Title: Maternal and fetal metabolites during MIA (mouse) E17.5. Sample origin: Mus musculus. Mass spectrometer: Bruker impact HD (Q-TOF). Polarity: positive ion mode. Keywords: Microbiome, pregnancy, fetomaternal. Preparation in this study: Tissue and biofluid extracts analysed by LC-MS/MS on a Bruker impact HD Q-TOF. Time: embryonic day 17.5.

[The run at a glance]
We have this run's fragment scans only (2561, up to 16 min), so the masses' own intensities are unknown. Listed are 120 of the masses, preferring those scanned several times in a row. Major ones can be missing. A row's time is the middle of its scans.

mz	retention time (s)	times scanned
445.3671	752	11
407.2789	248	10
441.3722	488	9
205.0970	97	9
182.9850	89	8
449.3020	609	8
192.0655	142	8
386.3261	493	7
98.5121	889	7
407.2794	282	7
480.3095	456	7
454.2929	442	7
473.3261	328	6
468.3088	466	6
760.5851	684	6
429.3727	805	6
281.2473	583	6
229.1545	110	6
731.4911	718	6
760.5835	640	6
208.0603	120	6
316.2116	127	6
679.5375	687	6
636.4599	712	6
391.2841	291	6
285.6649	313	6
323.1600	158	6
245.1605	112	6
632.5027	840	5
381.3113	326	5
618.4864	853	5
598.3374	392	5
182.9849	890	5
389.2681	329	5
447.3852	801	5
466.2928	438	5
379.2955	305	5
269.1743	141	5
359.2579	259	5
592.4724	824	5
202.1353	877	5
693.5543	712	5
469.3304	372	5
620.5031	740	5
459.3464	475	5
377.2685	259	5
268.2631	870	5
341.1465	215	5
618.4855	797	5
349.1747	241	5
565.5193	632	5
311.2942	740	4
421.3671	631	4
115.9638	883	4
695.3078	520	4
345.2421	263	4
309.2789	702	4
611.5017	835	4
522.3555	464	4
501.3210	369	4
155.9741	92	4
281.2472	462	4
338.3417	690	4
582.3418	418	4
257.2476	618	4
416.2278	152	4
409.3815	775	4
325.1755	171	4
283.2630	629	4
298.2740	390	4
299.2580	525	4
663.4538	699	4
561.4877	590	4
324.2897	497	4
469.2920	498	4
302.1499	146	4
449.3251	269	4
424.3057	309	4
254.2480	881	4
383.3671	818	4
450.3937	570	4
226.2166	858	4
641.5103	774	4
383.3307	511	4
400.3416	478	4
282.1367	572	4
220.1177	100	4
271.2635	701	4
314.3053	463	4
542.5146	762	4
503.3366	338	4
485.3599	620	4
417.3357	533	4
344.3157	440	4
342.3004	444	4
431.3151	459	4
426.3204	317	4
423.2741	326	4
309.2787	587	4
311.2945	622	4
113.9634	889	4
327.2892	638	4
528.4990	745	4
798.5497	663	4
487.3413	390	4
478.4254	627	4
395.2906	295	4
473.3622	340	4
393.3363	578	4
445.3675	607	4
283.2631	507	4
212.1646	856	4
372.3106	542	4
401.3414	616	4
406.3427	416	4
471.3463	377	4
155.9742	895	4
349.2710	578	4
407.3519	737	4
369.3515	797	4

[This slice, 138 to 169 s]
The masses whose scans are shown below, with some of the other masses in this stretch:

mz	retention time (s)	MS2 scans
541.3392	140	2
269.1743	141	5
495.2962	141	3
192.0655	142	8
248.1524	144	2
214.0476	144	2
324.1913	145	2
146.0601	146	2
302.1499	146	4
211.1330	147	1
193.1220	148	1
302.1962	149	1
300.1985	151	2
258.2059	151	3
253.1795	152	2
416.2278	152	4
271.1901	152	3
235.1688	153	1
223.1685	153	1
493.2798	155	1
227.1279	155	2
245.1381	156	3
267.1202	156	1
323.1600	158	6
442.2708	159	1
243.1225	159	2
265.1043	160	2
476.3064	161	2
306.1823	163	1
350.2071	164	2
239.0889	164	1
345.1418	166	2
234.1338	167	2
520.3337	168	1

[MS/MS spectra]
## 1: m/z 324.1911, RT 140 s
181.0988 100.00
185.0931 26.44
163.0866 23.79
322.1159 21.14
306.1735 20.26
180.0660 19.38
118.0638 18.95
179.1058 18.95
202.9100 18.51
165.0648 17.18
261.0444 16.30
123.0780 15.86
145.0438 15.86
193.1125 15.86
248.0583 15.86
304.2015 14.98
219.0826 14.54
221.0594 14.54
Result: Best ion formula, uncertain: C16H26N3O4+. A better scan would help confirm this.

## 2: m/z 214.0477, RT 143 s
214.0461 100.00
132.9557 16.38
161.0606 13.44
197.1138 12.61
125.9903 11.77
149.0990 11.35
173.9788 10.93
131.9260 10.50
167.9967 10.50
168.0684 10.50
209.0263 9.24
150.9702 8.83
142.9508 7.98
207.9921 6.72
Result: Composition C10H9NNaO3+; not identified further. This ion alone may not settle the call.

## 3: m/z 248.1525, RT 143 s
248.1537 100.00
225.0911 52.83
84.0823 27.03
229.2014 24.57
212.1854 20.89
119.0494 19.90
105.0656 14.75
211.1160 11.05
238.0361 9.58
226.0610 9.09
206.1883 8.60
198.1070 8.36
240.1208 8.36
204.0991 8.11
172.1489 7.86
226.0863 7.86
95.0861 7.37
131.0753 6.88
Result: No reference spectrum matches. Formula: undetermined.

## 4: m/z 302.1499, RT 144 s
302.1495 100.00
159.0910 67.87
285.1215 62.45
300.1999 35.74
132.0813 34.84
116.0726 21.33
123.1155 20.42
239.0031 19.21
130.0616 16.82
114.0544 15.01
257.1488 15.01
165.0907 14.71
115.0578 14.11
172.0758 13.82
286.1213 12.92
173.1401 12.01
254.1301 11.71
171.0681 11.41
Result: Likely trp-pro, NC(Cc1c[nH]c2ccccc12)C(=O)N1CCCC1C(=O)O or a close isomer (C16H19N3O3, [M+H]+).

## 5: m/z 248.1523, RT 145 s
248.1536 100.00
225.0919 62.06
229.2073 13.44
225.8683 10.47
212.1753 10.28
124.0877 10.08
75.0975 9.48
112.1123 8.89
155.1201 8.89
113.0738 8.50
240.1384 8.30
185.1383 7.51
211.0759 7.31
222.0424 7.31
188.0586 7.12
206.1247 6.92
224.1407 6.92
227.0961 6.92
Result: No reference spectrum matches. Formula: undetermined. Losses from the precursor: HCl to 212.1753. By mass alone: 112.1123 C7H14N+.

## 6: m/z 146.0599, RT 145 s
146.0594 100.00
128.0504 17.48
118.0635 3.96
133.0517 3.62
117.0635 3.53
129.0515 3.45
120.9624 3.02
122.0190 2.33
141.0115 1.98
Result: Composition C9H8NO+; not identified further. Possibly formed in the source.

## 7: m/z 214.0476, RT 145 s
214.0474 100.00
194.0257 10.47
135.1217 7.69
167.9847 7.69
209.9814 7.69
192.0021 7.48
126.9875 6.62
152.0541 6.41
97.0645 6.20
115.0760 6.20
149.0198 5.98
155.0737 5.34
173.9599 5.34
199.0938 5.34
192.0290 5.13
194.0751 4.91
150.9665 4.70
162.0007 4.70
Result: Best ion formula, uncertain: C10H9NNaO3+. This ion alone may not settle the call.

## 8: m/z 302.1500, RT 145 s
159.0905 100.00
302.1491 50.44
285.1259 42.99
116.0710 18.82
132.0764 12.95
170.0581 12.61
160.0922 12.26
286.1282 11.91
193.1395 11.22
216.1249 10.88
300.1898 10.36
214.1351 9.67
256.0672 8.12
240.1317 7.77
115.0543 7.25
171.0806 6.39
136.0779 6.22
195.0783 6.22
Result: Likely trp-pro, NC(Cc1c[nH]c2ccccc12)C(=O)N1CCCC1C(=O)O or a close isomer (C16H19N3O3, [M+H]+). Class: Carboxylic acids and derivatives.
Assigned peaks: 115.0543: C9H7+; 116.0710: C5H10NO2+; 132.0764: C4H10N3O2+; 159.0905: C10H11N2+; 171.0806: C12H11O+; 216.1249: C13H16N2O+•; 302.1491: C16H20N3O3+ (precursor)

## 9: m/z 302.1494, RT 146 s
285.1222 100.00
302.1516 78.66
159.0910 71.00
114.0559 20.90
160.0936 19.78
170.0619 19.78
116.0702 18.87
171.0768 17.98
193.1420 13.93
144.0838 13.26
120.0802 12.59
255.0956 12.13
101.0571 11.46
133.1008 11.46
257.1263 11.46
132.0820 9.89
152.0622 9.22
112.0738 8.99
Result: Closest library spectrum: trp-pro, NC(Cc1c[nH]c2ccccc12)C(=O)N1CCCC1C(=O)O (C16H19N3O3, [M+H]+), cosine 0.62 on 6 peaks; too weak to name it. Tentative formulas, best first: C16H20N3O3+ 0.98. If right, neutral C16H19N3O3, [M+H]+. Under C16H20N3O3+: fragment formulas: 285.1222 C16H17N2O3+, 171.0768 C7H11N2O3+, 159.0910 C10H11N2+, 133.1008 C10H13+, 120.0802 C8H10N+, 116.0702 C5H10NO2+. Losses from the precursor: NH3 to 285.1222.

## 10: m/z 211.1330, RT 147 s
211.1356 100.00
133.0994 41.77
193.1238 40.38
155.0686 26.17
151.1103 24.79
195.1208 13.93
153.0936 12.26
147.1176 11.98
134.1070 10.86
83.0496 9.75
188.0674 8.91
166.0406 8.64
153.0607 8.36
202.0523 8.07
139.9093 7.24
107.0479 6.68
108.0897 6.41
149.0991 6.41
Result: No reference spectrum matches. Formula: undetermined. Losses from the precursor: CH2O2 + H2O to 147.1176. By mass alone: 83.0496 C5H7O+.

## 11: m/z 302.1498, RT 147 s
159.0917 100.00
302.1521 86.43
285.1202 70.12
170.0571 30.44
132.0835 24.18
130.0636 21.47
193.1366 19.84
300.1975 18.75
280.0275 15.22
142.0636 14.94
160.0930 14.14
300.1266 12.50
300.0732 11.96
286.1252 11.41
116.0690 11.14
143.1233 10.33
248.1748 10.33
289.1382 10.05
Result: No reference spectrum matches. Formula: undetermined. By mass alone: 159.0917 C10H11N2+.

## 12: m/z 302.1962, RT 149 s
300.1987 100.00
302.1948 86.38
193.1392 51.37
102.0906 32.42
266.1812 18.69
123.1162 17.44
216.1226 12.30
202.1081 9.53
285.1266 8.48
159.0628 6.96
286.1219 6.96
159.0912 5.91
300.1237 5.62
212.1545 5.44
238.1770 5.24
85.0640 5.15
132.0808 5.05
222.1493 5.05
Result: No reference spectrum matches. Formula: undetermined. By mass alone: 159.0912 C10H11N2+, 123.1162 C9H15+.

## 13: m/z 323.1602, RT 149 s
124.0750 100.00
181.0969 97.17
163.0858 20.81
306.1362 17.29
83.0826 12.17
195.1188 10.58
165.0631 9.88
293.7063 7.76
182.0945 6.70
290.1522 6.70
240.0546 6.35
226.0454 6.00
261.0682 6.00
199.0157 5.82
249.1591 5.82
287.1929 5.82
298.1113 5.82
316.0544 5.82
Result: Best ion formula, uncertain: C16H23N2O5+.
Assigned peaks: 124.0750: C7H10NO+; 163.0858: C9H11N2O+; 181.0969: C9H13N2O2+; 249.1591: C14H21N2O2+

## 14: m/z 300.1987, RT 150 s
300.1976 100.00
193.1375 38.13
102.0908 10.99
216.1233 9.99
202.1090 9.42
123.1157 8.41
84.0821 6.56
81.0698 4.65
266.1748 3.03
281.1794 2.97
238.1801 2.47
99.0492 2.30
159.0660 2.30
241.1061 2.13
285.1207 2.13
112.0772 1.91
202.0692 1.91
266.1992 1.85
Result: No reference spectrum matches. Formula: undetermined. By mass alone: 102.0908 C5H12NO+, 81.0698 C6H9+.

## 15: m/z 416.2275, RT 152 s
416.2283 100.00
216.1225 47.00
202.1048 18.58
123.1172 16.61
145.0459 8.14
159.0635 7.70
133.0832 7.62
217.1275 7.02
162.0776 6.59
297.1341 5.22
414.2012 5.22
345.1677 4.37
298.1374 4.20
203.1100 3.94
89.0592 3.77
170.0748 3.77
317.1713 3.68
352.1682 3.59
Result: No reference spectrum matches. Formula: undetermined. By mass alone: 162.0776 C7H8N5+, 123.1172 C9H15+, 89.0592 C4H9O2+.

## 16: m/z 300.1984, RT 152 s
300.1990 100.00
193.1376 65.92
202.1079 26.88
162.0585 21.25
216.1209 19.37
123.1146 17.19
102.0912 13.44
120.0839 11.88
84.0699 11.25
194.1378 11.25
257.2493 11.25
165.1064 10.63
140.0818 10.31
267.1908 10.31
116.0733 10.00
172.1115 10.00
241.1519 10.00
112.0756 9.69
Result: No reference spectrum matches. Formula: undetermined. By mass alone: 112.0756 C6H10NO+, 102.0912 C5H12NO+.

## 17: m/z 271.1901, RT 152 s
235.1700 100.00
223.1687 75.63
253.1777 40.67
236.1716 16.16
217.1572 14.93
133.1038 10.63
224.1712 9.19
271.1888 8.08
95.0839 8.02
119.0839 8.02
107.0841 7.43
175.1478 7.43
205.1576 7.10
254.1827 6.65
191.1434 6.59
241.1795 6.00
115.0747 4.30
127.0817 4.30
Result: Composition C15H27O4+; not identified further. This ion alone may not settle the call.
Assigned peaks: 115.0747: C6H11O2+; 175.1478: C13H19+; 191.1434: C13H19O+; 205.1576: C14H21O+; 223.1687: C14H23O2+; 235.1700: C15H23O2+; 241.1795: C14H25O3+; 271.1888: C15H27O4+ (precursor)

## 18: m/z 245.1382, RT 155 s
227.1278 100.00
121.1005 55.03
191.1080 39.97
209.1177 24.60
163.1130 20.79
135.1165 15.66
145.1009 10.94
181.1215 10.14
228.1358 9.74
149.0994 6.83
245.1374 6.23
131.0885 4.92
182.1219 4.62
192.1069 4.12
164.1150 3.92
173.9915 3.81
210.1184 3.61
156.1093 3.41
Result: C12H21O5+; most likely C12H20O5 as [M+H]+. No structure assigned.
Assigned peaks: 121.1005: C9H13+; 135.1165: C10H15+; 145.1009: C11H13+; 181.1215: C11H17O2+; 209.1177: C12H17O3+; 227.1278: C12H19O4+; 245.1374: C12H21O5+ (precursor)

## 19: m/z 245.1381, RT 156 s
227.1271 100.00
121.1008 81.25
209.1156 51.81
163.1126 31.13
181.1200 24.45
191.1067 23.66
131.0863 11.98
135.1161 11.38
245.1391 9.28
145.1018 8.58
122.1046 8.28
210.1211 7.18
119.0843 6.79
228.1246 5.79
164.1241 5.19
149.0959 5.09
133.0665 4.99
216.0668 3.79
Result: Composition C12H21O5+; not identified further. This ion alone may not settle the call.
Assigned peaks: 121.1008: C9H13+; 131.0863: C10H11+; 135.1161: C10H15+; 145.1018: C11H13+; 149.0959: C10H13O+; 163.1126: C11H15O+; 191.1067: C12H15O2+; 227.1271: C12H19O4+; 245.1391: C12H21O5+ (precursor)

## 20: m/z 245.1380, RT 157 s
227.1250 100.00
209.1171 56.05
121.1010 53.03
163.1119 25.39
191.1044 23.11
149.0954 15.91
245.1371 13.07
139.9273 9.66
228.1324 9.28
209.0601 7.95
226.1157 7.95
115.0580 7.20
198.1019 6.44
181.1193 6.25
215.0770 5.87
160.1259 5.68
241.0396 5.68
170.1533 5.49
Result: C12H21O5+; most likely C12H20O5 as [M+H]+. No structure assigned.
Possible structures for C12H20O5 [M+H]+ (probability): CCC1(C)CC2(CC(O)C(O)C(O)C2)OC1=O: 0.04; 4-Oxododecanedioic acid, O=C(O)CCCCCCCC(=O)CCC(=O)O: 0.03; not listed: 0.93
Assigned peaks: 121.1010: C9H13+; 149.0954: C10H13O+; 163.1119: C11H15O+; 209.1171: C12H17O3+; 245.1371: C12H21O5+ (precursor)

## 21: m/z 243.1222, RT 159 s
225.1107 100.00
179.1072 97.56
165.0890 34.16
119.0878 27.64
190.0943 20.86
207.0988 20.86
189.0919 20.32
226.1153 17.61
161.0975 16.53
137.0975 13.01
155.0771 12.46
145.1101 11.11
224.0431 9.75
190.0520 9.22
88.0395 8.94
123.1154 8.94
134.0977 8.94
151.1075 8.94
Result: Composition C12H19O5+; not identified further. This ion alone may not settle the call.

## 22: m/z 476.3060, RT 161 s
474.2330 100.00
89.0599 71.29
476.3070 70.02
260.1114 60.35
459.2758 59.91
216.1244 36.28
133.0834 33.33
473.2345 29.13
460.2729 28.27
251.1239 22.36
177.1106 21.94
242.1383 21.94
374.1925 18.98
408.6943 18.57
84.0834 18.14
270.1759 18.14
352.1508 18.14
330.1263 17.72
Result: Best ion formula, uncertain: C20H46NO11+.

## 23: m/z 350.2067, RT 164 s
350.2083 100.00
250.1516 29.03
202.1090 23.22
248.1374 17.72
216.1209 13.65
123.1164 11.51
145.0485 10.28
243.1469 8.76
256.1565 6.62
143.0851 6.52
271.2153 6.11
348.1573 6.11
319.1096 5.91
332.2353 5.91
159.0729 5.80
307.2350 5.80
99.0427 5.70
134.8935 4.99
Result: Composition C18H28N3O4+; not identified further. A better scan would help confirm this.

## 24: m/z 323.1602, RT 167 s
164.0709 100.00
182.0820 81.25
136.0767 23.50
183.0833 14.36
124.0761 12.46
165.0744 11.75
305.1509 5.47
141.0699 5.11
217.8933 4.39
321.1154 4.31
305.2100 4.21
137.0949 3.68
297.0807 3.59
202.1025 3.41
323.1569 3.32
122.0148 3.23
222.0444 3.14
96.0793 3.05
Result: Best ion formula, uncertain: C16H23N2O5+. The call may need more than this one scan.

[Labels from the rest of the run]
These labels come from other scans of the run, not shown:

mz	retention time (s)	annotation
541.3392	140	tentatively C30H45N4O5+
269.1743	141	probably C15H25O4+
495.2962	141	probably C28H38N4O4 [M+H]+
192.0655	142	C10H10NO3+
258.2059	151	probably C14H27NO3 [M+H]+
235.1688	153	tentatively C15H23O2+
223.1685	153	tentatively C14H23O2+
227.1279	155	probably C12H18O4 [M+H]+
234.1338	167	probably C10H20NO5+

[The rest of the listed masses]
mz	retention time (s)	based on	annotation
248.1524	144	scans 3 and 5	not assigned
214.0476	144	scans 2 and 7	probably C10H9NNaO3+
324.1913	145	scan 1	tentatively C16H26N3O4+
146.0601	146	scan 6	probably C9H8NO+
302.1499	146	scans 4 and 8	likely trp-pro or an isomer, C16H19N3O3 [M+H]+
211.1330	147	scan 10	not assigned
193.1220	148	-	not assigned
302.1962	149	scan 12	not assigned
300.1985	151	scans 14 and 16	not assigned
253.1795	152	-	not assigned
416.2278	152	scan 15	not assigned
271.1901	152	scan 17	probably C15H27O4+
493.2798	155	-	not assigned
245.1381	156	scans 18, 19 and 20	probably C12H20O5 [M+H]+
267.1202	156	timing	probably [M+Na]+ of the molecule that gives 245.1381 (C12H20O5)
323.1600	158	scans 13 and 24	tentatively C16H23N2O5+
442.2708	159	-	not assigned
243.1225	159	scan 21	probably C12H19O5+
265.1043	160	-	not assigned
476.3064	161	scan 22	tentatively C20H46NO11+
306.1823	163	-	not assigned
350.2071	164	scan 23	probably C18H28N3O4+
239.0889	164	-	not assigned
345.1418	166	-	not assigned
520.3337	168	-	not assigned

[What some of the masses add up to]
- At 156 s, 2 masses probably come from one molecule, C12H20O5: 245.1381 [M+H]+ and 267.1202 [M+Na]+.